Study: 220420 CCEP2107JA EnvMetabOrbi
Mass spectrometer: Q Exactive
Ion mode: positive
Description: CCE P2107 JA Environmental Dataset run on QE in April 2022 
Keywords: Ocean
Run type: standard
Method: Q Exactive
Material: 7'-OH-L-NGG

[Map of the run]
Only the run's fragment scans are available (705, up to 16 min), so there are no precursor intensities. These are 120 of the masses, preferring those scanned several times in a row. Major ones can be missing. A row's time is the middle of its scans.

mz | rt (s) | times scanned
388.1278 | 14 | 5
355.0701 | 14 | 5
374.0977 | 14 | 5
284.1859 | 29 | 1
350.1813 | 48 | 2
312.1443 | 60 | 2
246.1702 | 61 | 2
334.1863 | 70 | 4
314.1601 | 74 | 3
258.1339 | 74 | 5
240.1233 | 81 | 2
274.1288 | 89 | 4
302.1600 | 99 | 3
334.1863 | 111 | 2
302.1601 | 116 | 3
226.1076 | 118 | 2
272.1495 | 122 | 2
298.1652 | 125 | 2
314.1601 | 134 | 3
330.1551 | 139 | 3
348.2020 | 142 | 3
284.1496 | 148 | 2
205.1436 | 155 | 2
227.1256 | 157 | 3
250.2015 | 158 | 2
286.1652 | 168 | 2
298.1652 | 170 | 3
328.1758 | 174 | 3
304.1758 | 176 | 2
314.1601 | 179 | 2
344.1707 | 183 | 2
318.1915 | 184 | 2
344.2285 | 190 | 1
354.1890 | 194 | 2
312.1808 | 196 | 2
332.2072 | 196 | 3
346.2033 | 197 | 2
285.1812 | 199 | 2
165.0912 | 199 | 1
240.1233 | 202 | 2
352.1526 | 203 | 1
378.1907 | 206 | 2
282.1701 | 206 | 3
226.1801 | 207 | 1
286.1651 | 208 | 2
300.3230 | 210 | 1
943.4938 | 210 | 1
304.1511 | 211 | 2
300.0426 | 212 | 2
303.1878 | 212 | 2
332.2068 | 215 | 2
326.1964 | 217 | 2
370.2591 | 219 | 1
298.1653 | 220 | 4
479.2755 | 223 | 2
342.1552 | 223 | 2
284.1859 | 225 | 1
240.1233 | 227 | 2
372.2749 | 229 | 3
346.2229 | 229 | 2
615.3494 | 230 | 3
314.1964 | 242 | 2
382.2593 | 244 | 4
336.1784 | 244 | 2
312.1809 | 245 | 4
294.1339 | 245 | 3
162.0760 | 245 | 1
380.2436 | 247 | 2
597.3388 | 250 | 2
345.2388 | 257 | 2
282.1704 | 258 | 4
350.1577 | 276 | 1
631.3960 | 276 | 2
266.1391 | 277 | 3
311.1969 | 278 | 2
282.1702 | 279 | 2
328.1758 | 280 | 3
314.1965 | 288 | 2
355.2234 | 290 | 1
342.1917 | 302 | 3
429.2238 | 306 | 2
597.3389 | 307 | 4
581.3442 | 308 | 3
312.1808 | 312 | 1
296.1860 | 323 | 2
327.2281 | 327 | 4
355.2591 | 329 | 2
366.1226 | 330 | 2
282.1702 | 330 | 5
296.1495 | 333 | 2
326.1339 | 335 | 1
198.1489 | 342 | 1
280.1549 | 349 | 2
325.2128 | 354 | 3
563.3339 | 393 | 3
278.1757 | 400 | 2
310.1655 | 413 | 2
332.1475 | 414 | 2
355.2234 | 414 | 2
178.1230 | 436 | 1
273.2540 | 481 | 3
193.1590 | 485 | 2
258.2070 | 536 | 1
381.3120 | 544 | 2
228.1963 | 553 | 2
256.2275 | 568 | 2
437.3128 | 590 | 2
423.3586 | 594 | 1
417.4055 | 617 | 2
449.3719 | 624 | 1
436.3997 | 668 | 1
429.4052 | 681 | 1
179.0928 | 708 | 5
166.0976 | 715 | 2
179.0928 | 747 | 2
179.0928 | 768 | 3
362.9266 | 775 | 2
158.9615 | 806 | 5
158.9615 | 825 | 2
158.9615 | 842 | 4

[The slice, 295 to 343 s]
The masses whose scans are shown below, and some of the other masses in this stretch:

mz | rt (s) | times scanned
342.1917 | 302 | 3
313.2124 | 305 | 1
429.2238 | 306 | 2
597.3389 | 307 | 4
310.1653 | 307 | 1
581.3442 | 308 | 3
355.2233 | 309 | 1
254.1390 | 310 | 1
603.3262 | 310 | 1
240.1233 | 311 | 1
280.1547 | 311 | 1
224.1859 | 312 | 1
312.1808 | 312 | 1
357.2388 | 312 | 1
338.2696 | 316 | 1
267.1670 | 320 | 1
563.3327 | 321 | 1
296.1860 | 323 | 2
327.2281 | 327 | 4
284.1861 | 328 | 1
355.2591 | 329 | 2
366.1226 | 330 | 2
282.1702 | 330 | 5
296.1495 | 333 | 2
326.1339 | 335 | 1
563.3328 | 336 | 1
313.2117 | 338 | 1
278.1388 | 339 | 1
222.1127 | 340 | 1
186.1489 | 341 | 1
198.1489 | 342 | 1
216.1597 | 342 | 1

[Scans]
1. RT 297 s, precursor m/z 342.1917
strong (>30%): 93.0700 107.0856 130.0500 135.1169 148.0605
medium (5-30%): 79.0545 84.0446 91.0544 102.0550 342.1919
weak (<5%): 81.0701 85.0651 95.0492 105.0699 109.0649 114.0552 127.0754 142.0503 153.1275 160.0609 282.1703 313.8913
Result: C17H28NO6+; most likely C17H27NO6 as [M+H]+. No structure assigned. Confidence 0.85.
Peak assignments: 342.1919 = C17H28NO6+ precursor; 148.0605 = C5H10NO4+; 135.1169 = C10H15+; 107.0856 = C8H11+; 102.0550 = C4H8NO2+; 93.0700 = C7H9+; 91.0544 = C7H7+; 84.0446 = C4H6NO+; 79.0545 = C6H7+

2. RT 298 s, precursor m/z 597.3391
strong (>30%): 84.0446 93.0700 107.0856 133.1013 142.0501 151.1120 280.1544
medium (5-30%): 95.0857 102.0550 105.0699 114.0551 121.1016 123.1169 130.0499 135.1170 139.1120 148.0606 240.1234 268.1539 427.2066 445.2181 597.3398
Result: Candidate ion formulas, none certain: C30H49N2O10+, score 0.72. Under C30H49N2O10+: fragments: 445.2181 C20H33N2O9+, 280.1544 C15H22NO4+, 268.1539 C14H22NO4+, 240.1234 C12H18NO4+, 151.1120 C10H15O+, 148.0606 C5H10NO4+, 142.0501 C6H8NO3+, 139.1120 C9H15O+, 135.1170 C10H15+, 133.1013 C10H13+, 123.1169 C9H15+, 121.1016 C9H13+, 114.0551 C5H8NO2+, 107.0856 C8H11+, 105.0699 C8H9+, 102.0550 C4H8NO2+, 95.0857 C7H11+, 93.0700 C7H9+, 84.0446 C4H6NO+.

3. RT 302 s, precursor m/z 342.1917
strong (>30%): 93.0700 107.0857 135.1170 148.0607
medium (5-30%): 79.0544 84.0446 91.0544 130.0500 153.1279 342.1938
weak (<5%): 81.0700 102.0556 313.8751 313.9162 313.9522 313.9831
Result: C17H28NO6+; most likely C17H27NO6 as [M+H]+. No structure assigned. Confidence 0.85.
Peak assignments: 342.1938 = C17H28NO6+ precursor; 153.1279 = C10H17O+; 148.0607 = C5H10NO4+; 135.1170 = C10H15+; 107.0857 = C8H11+; 93.0700 = C7H9+; 91.0544 = C7H7+; 84.0446 = C4H6NO+; 79.0544 = C6H7+

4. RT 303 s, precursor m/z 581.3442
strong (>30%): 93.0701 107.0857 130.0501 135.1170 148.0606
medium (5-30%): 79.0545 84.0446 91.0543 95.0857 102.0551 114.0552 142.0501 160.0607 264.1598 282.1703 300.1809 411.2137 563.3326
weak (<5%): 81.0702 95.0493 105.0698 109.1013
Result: C30H49N2O9+; most likely C30H48N2O9 as [M+H]+. No structure assigned. Confidence 0.77.
Peak assignments: 563.3326 = C30H47N2O8+ (H2O lost); 411.2137 = C20H31N2O7+; 300.1809 = C15H26NO5+; 282.1703 = C15H24NO4+; 264.1598 = C15H22NO3+; 160.0607 = C6H10NO4+; 148.0606 = C5H10NO4+; 142.0501 = C6H8NO3+; 135.1170 = C10H15+; 114.0552 = C5H8NO2+; 107.0857 = C8H11+; 102.0551 = C4H8NO2+; 95.0857 = C7H11+; 93.0701 = C7H9+; 91.0543 = C7H7+; 84.0446 = C4H6NO+; 81.0702 = C6H9+; 79.0545 = C6H7+

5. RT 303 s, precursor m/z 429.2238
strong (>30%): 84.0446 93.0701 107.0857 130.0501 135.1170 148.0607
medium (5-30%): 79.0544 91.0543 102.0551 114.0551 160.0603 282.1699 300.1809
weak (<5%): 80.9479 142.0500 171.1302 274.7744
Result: Best ion formula, uncertain: C20H33N2O8+. Confidence 0.76.
Peak assignments: 300.1809 = C15H26NO5+; 282.1699 = C15H24NO4+; 160.0603 = C6H10NO4+; 148.0607 = C5H10NO4+; 142.0500 = C6H8NO3+; 135.1170 = C10H15+; 114.0551 = C5H8NO2+; 107.0857 = C8H11+; 102.0551 = C4H8NO2+; 93.0701 = C7H9+; 91.0543 = C7H7+; 84.0446 = C4H6NO+; 79.0544 = C6H7+

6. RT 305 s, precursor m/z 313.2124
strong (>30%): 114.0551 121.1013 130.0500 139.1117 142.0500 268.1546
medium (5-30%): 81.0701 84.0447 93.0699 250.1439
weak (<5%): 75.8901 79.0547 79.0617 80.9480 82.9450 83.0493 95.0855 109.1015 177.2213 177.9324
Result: Composition C16H29N2O4+; not identified further. Confidence 0.94.
Peak assignments: 268.1546 = C14H22NO4+ (C2H7N lost); 250.1439 = C14H20NO3+; 142.0500 = C6H8NO3+; 139.1117 = C9H15O+; 121.1013 = C9H13+; 114.0551 = C5H8NO2+; 93.0699 = C7H9+; 84.0447 = C4H6NO+; 81.0701 = C6H9+

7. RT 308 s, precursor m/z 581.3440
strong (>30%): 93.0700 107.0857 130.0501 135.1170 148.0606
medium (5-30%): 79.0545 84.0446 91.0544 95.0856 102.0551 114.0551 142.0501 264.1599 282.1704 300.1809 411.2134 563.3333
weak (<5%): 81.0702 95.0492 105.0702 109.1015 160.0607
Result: C30H49N2O9+; most likely C30H48N2O9 as [M+H]+. No structure assigned. Confidence 0.77.
Peak assignments: 563.3333 = C30H47N2O8+ (H2O lost); 411.2134 = C20H31N2O7+; 300.1809 = C15H26NO5+; 282.1704 = C15H24NO4+; 264.1599 = C15H22NO3+; 160.0607 = C6H10NO4+; 148.0606 = C5H10NO4+; 142.0501 = C6H8NO3+; 135.1170 = C10H15+; 114.0551 = C5H8NO2+; 107.0857 = C8H11+; 102.0551 = C4H8NO2+; 95.0856 = C7H11+; 93.0700 = C7H9+; 91.0544 = C7H7+; 84.0446 = C4H6NO+; 81.0702 = C6H9+; 79.0545 = C6H7+

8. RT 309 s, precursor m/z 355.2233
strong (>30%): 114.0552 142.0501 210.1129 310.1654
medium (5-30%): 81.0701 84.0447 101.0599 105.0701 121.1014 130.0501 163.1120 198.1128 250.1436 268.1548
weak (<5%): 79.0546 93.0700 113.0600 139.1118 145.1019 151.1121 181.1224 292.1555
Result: Losses from the precursor: C2H7N to 310.1654. Low-mass fragments fit 163.1120 C11H15O+, 142.0501 C6H8NO3+, 121.1014 C9H13+, 114.0552 C5H8NO2+, 105.0701 C8H9+, 101.0599 C5H9O2+, 84.0447 C4H6NO+, 81.0701 C6H9+. Often a marker: 84.0447 (glutamate or glutamine fragment); isomers are possible.

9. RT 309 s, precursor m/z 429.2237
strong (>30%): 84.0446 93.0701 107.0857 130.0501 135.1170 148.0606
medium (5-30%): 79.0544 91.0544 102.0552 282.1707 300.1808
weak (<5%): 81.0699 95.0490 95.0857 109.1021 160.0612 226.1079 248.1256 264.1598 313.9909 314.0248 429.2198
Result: Best ion formula, uncertain: C20H33N2O8+. Confidence 0.76.
Peak assignments: 429.2198 = C20H33N2O8+ precursor; 300.1808 = C15H26NO5+; 282.1707 = C15H24NO4+; 148.0606 = C5H10NO4+; 135.1170 = C10H15+; 107.0857 = C8H11+; 102.0552 = C4H8NO2+; 93.0701 = C7H9+; 91.0544 = C7H7+; 84.0446 = C4H6NO+; 79.0544 = C6H7+

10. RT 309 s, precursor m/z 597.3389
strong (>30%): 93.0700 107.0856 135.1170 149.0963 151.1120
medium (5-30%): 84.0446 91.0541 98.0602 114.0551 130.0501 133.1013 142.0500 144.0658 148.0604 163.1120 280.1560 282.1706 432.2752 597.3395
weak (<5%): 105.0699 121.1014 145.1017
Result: Candidate ion formulas, none certain: C30H49N2O10+, score 0.78. Under C30H49N2O10+: assigned ions: 432.2752 C25H38NO5+, 282.1706 C15H24NO4+, 163.1120 C11H15O+, 151.1120 C10H15O+, 149.0963 C10H13O+, 148.0604 C5H10NO4+, 145.1017 C11H13+, 144.0658 C6H10NO3+, 142.0500 C6H8NO3+, 135.1170 C10H15+, 133.1013 C10H13+, 121.1014 C9H13+, 114.0551 C5H8NO2+, 107.0856 C8H11+, 105.0699 C8H9+, 98.0602 C5H8NO+, 93.0700 C7H9+, 91.0541 C7H7+, 84.0446 C4H6NO+.

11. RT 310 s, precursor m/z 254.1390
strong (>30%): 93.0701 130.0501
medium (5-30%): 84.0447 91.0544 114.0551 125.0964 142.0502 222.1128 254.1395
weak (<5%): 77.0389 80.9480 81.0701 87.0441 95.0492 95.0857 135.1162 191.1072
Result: Composition C13H20NO4+; not identified further. Confidence 0.95. Likely class: Carboxylic acids and derivatives.
Peak assignments: 254.1395 = C13H20NO4+ precursor; 222.1128 = C12H16NO3+ (CH4O lost); 142.0502 = C6H8NO3+; 125.0964 = C8H13O+; 114.0551 = C5H8NO2+; 95.0492 = C6H7O+; 93.0701 = C7H9+; 91.0544 = C7H7+; 84.0447 = C4H6NO+

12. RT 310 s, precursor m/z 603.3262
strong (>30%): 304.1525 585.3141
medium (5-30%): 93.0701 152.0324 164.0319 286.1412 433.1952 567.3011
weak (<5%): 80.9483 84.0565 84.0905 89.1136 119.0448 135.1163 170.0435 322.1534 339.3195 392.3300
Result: Appears at about the same time as scan 4, and the two masses fit one molecule, C30H48N2O9, as [M+H]+ there and [M+Na]+ here. That would make the ion C30H48N2NaO9+.
Peak assignments: 585.3141 = C30H46N2NaO8+ (H2O lost); 433.1952 = C20H30N2NaO7+; 304.1525 = C15H23NNaO4+; 286.1412 = C15H21NNaO3+; 164.0319 = C6H7NNaO3+; 152.0324 = C5H7NNaO3+; 135.1163 = C10H15+; 93.0701 = C7H9+

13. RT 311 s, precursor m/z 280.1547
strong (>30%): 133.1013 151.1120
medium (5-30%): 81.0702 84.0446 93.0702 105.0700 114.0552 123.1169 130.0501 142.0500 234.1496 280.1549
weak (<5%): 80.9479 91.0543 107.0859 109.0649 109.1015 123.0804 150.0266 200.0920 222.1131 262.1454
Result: Composition C15H22NO4+; not identified further. Confidence 1.00.
Peak assignments: 280.1549 = C15H22NO4+ precursor; 234.1496 = C14H20NO2+ (CH2O2 lost); 200.0920 = C9H14NO4+ (C6H8 lost); 151.1120 = C10H15O+; 142.0500 = C6H8NO3+; 133.1013 = C10H13+; 123.1169 = C9H15+; 114.0552 = C5H8NO2+; 105.0700 = C8H9+; 93.0702 = C7H9+; 84.0446 = C4H6NO+; 81.0702 = C6H9+

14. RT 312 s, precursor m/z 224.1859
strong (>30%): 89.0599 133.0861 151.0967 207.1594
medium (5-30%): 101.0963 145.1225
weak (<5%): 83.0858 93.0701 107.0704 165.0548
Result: C10H22O4, seen as [M+NH4]+; assigned to Triethylene glycol monobutyl ether, CCCCOCCOCCOCCO. Confidence 0.96. Likely class: Organooxygen compounds.
Peak assignments: 207.1594 = C10H23O4+ (NH3 lost); 151.0967 = C6H15O4+ from *OCCOCCOCCO; 145.1225 = C8H17O2+ from *CCOCCOCCCC; 101.0963 = C6H13O+ from *CCOCCCC; 89.0599 = C4H9O2+ from *CCOCCO; 83.0858 = C6H11+
Chance of each structure for C10H22O4 [M+NH4]+: Triethylene glycol monobutyl ether, CCCCOCCOCCOCCO: 0.96; none of these: 0.04

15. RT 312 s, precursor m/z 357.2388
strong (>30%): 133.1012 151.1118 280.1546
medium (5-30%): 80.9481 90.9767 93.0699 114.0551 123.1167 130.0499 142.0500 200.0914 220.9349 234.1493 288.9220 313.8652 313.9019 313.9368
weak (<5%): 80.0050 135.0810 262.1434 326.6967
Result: Candidate ion formulas, none certain: C18H33N2O5+, score 0.55. The first would be C18H32N2O5 as [M+H]+. Under C18H33N2O5+: peaks explained: 280.1546 C15H22NO4+, 262.1434 C15H20NO3+, 200.0914 C9H14NO4+, 151.1118 C10H15O+, 142.0500 C6H8NO3+, 135.0810 C9H11O+, 133.1012 C10H13+, 123.1167 C9H15+, 114.0551 C5H8NO2+, 93.0699 C7H9+.

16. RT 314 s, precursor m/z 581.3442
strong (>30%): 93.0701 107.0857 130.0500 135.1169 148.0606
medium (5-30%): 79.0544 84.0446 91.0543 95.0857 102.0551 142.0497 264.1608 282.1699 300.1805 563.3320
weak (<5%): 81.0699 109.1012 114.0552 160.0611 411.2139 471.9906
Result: C30H49N2O9+; most likely C30H48N2O9 as [M+H]+. No structure assigned. Confidence 0.77.
Peak assignments: 563.3320 = C30H47N2O8+ (H2O lost); 411.2139 = C20H31N2O7+; 300.1805 = C15H26NO5+; 282.1699 = C15H24NO4+; 264.1608 = C15H22NO3+; 160.0611 = C6H10NO4+; 148.0606 = C5H10NO4+; 142.0497 = C6H8NO3+; 135.1169 = C10H15+; 114.0552 = C5H8NO2+; 107.0857 = C8H11+; 102.0551 = C4H8NO2+; 95.0857 = C7H11+; 93.0701 = C7H9+; 91.0543 = C7H7+; 84.0446 = C4H6NO+; 81.0699 = C6H9+; 79.0544 = C6H7+

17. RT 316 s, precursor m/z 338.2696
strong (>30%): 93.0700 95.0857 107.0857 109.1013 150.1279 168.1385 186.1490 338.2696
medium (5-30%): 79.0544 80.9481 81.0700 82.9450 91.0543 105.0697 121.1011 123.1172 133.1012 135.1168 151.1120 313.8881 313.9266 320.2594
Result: C20H36NO3+; most likely C20H35NO3 as [M+H]+. No structure assigned. Confidence 0.90.
Peak assignments: 338.2696 = C20H36NO3+ precursor; 320.2594 = C20H34NO2+ (H2O lost); 186.1490 = C10H20NO2+; 168.1385 = C10H18NO+; 151.1120 = C10H15O+; 150.1279 = C10H16N+; 135.1168 = C10H15+; 133.1012 = C10H13+; 123.1172 = C9H15+; 121.1011 = C9H13+; 109.1013 = C8H13+; 107.0857 = C8H11+; 105.0697 = C8H9+; 95.0857 = C7H11+; 93.0700 = C7H9+; 91.0543 = C7H7+; 81.0700 = C6H9+; 79.0544 = C6H7+

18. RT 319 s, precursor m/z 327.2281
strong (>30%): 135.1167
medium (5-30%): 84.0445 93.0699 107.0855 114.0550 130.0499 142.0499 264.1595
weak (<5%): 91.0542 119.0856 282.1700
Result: Composition C17H31N2O4+; not identified further. Confidence 0.99.
Peak assignments: 264.1595 = C15H22NO3+; 142.0499 = C6H8NO3+; 135.1167 = C10H15+; 114.0550 = C5H8NO2+; 107.0855 = C8H11+; 93.0699 = C7H9+; 84.0445 = C4H6NO+

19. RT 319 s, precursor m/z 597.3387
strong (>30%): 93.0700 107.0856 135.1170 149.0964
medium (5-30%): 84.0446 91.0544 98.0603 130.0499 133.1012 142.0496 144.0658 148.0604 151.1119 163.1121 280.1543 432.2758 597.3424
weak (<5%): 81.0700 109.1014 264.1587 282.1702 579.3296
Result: Candidate ion formulas, none certain: C30H49N2O10+, score 0.73. Under C30H49N2O10+: assigned product ions: 579.3296 C30H47N2O9+, 432.2758 C25H38NO5+, 282.1702 C15H24NO4+, 280.1543 C15H22NO4+, 163.1121 C11H15O+, 151.1119 C10H15O+, 149.0964 C10H13O+, 148.0604 C5H10NO4+, 144.0658 C6H10NO3+, 142.0496 C6H8NO3+, 135.1170 C10H15+, 133.1012 C10H13+, 109.1014 C8H13+, 107.0856 C8H11+, 98.0603 C5H8NO+, 93.0700 C7H9+, 91.0544 C7H7+, 84.0446 C4H6NO+.

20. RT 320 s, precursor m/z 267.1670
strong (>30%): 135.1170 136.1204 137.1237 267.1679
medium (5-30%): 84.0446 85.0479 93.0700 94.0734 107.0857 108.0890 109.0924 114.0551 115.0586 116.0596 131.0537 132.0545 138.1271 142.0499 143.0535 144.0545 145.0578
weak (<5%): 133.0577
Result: Low-mass fragments fit 114.0551 C5H8NO2+, 84.0446 C4H6NO+.

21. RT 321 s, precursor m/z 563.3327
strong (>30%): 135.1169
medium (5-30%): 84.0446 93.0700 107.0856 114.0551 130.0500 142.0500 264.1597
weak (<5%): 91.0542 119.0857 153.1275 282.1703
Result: Best ion formula, uncertain: C31H43N6O4+. Confidence 0.51.
Peak assignments: 264.1597 = C15H22NO3+; 142.0500 = C6H8NO3+; 135.1169 = C10H15+; 114.0551 = C5H8NO2+; 107.0856 = C8H11+; 93.0700 = C7H9+; 84.0446 = C4H6NO+

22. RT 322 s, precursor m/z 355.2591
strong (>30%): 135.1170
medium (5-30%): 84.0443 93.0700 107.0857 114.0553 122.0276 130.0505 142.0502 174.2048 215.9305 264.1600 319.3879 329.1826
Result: Best ion formula, uncertain: C19H35N2O4+. Confidence 0.55.
Peak assignments: 142.0502 = C6H8NO3+; 135.1170 = C10H15+; 114.0553 = C5H8NO2+; 107.0857 = C8H11+; 93.0700 = C7H9+; 84.0443 = C4H6NO+

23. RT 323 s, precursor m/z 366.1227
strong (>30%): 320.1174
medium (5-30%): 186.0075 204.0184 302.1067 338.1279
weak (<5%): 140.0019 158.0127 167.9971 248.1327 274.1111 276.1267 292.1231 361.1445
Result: Losses from the precursor: CO to 338.1279, CH2O2 to 320.1174, CH2O2 + H2O to 302.1067.

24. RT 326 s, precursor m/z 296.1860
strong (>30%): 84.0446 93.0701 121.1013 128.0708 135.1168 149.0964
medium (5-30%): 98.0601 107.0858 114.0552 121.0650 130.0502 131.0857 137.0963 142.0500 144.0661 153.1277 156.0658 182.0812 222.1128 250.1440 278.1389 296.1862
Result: Composition C16H26NO4+; not identified further. Confidence 0.91.
Peak assignments: 296.1862 = C16H26NO4+ precursor; 250.1440 = C14H20NO3+ (C2H6O lost); 222.1128 = C12H16NO3+ (C4H10O lost); 182.0812 = C9H12NO3+; 156.0658 = C7H10NO3+; 153.1277 = C10H17O+; 149.0964 = C10H13O+; 144.0661 = C6H10NO3+; 142.0500 = C6H8NO3+; 137.0963 = C9H13O+; 135.1168 = C10H15+; 131.0857 = C10H11+; 128.0708 = C6H10NO2+; 121.1013 = C9H13+; 121.0650 = C8H9O+; 114.0552 = C5H8NO2+; 107.0858 = C8H11+; 98.0601 = C5H8NO+; 93.0701 = C7H9+; 84.0446 = C4H6NO+

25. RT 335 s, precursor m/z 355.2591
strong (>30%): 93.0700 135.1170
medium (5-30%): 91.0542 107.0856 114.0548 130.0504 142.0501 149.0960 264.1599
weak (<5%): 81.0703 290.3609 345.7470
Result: Best ion formula, uncertain: C19H35N2O4+. Confidence 0.55.
Peak assignments: 149.0960 = C10H13O+; 142.0501 = C6H8NO3+; 135.1170 = C10H15+; 114.0548 = C5H8NO2+; 107.0856 = C8H11+; 93.0700 = C7H9+; 91.0542 = C7H7+; 81.0703 = C6H9+

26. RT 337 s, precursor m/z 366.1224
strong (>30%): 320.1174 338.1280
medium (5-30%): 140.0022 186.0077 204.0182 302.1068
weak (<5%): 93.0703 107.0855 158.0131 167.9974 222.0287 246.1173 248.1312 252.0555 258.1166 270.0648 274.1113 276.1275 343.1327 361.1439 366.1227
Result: Losses from the precursor: CO to 338.1280, CH2O2 to 320.1174.

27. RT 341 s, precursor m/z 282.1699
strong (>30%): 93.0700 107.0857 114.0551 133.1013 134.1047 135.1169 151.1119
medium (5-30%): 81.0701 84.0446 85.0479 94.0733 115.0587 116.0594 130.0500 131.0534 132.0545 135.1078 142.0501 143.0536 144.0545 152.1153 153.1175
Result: C15H24NO4+; most likely C15H23NO4 as [M+H]+. No structure assigned. Confidence 0.71.
Peak assignments: 151.1119 = C10H15O+; 142.0501 = C6H8NO3+; 135.1169 = C10H15+; 133.1013 = C10H13+; 114.0551 = C5H8NO2+; 107.0857 = C8H11+; 93.0700 = C7H9+; 84.0446 = C4H6NO+; 81.0701 = C6H9+

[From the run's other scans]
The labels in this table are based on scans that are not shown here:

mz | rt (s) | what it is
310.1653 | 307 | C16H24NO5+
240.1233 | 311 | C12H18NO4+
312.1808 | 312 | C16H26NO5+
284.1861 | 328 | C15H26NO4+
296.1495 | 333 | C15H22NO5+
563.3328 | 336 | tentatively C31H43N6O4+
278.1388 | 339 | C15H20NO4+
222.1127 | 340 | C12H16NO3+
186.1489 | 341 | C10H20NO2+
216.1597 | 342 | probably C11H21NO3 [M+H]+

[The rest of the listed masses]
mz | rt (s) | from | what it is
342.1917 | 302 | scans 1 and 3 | probably C17H27NO6 [M+H]+
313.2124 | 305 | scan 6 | C16H29N2O4+
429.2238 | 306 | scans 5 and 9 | tentatively C20H33N2O8+
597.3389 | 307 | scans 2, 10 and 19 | unassigned
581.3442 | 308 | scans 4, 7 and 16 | probably C30H48N2O9 [M+H]+
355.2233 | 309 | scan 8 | unassigned
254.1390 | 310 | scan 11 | C13H20NO4+
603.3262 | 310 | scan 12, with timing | probably [M+Na]+ of the molecule that gives 581.3442 (C30H48N2O9)
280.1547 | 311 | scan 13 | C15H22NO4+
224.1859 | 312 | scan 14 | Triethylene glycol monobutyl ether, C10H22O4 [M+NH4]+, usually a lab contaminant
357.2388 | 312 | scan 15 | unassigned
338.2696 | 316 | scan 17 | probably C20H35NO3 [M+H]+
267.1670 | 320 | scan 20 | unassigned
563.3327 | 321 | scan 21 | tentatively C31H43N6O4+
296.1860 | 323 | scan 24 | C16H26NO4+
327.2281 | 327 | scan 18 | C17H31N2O4+
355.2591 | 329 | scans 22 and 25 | tentatively C19H35N2O4+
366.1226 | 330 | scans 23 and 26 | unassigned
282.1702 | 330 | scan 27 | probably C15H23NO4 [M+H]+
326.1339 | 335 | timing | probably [M+2Na-H]+ of the molecule that gives 282.1702 (C15H23NO4)
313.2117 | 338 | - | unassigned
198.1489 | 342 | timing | probably [M+H-H2O]+ of the molecule that gives 216.1597 (C11H21NO3)

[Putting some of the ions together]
- At 308 s, 2 masses probably come from one molecule, C30H48N2O9: 581.3442 [M+H]+ and 603.3262 [M+Na]+.
- At 330 s, 2 masses probably come from one molecule, C15H23NO4: 282.1702 [M+H]+ and 326.1339 [M+2Na-H]+.
- At 342 s, 2 masses probably come from one molecule, C11H21NO3: 216.1597 [M+H]+ and 198.1489 [M+H-H2O]+.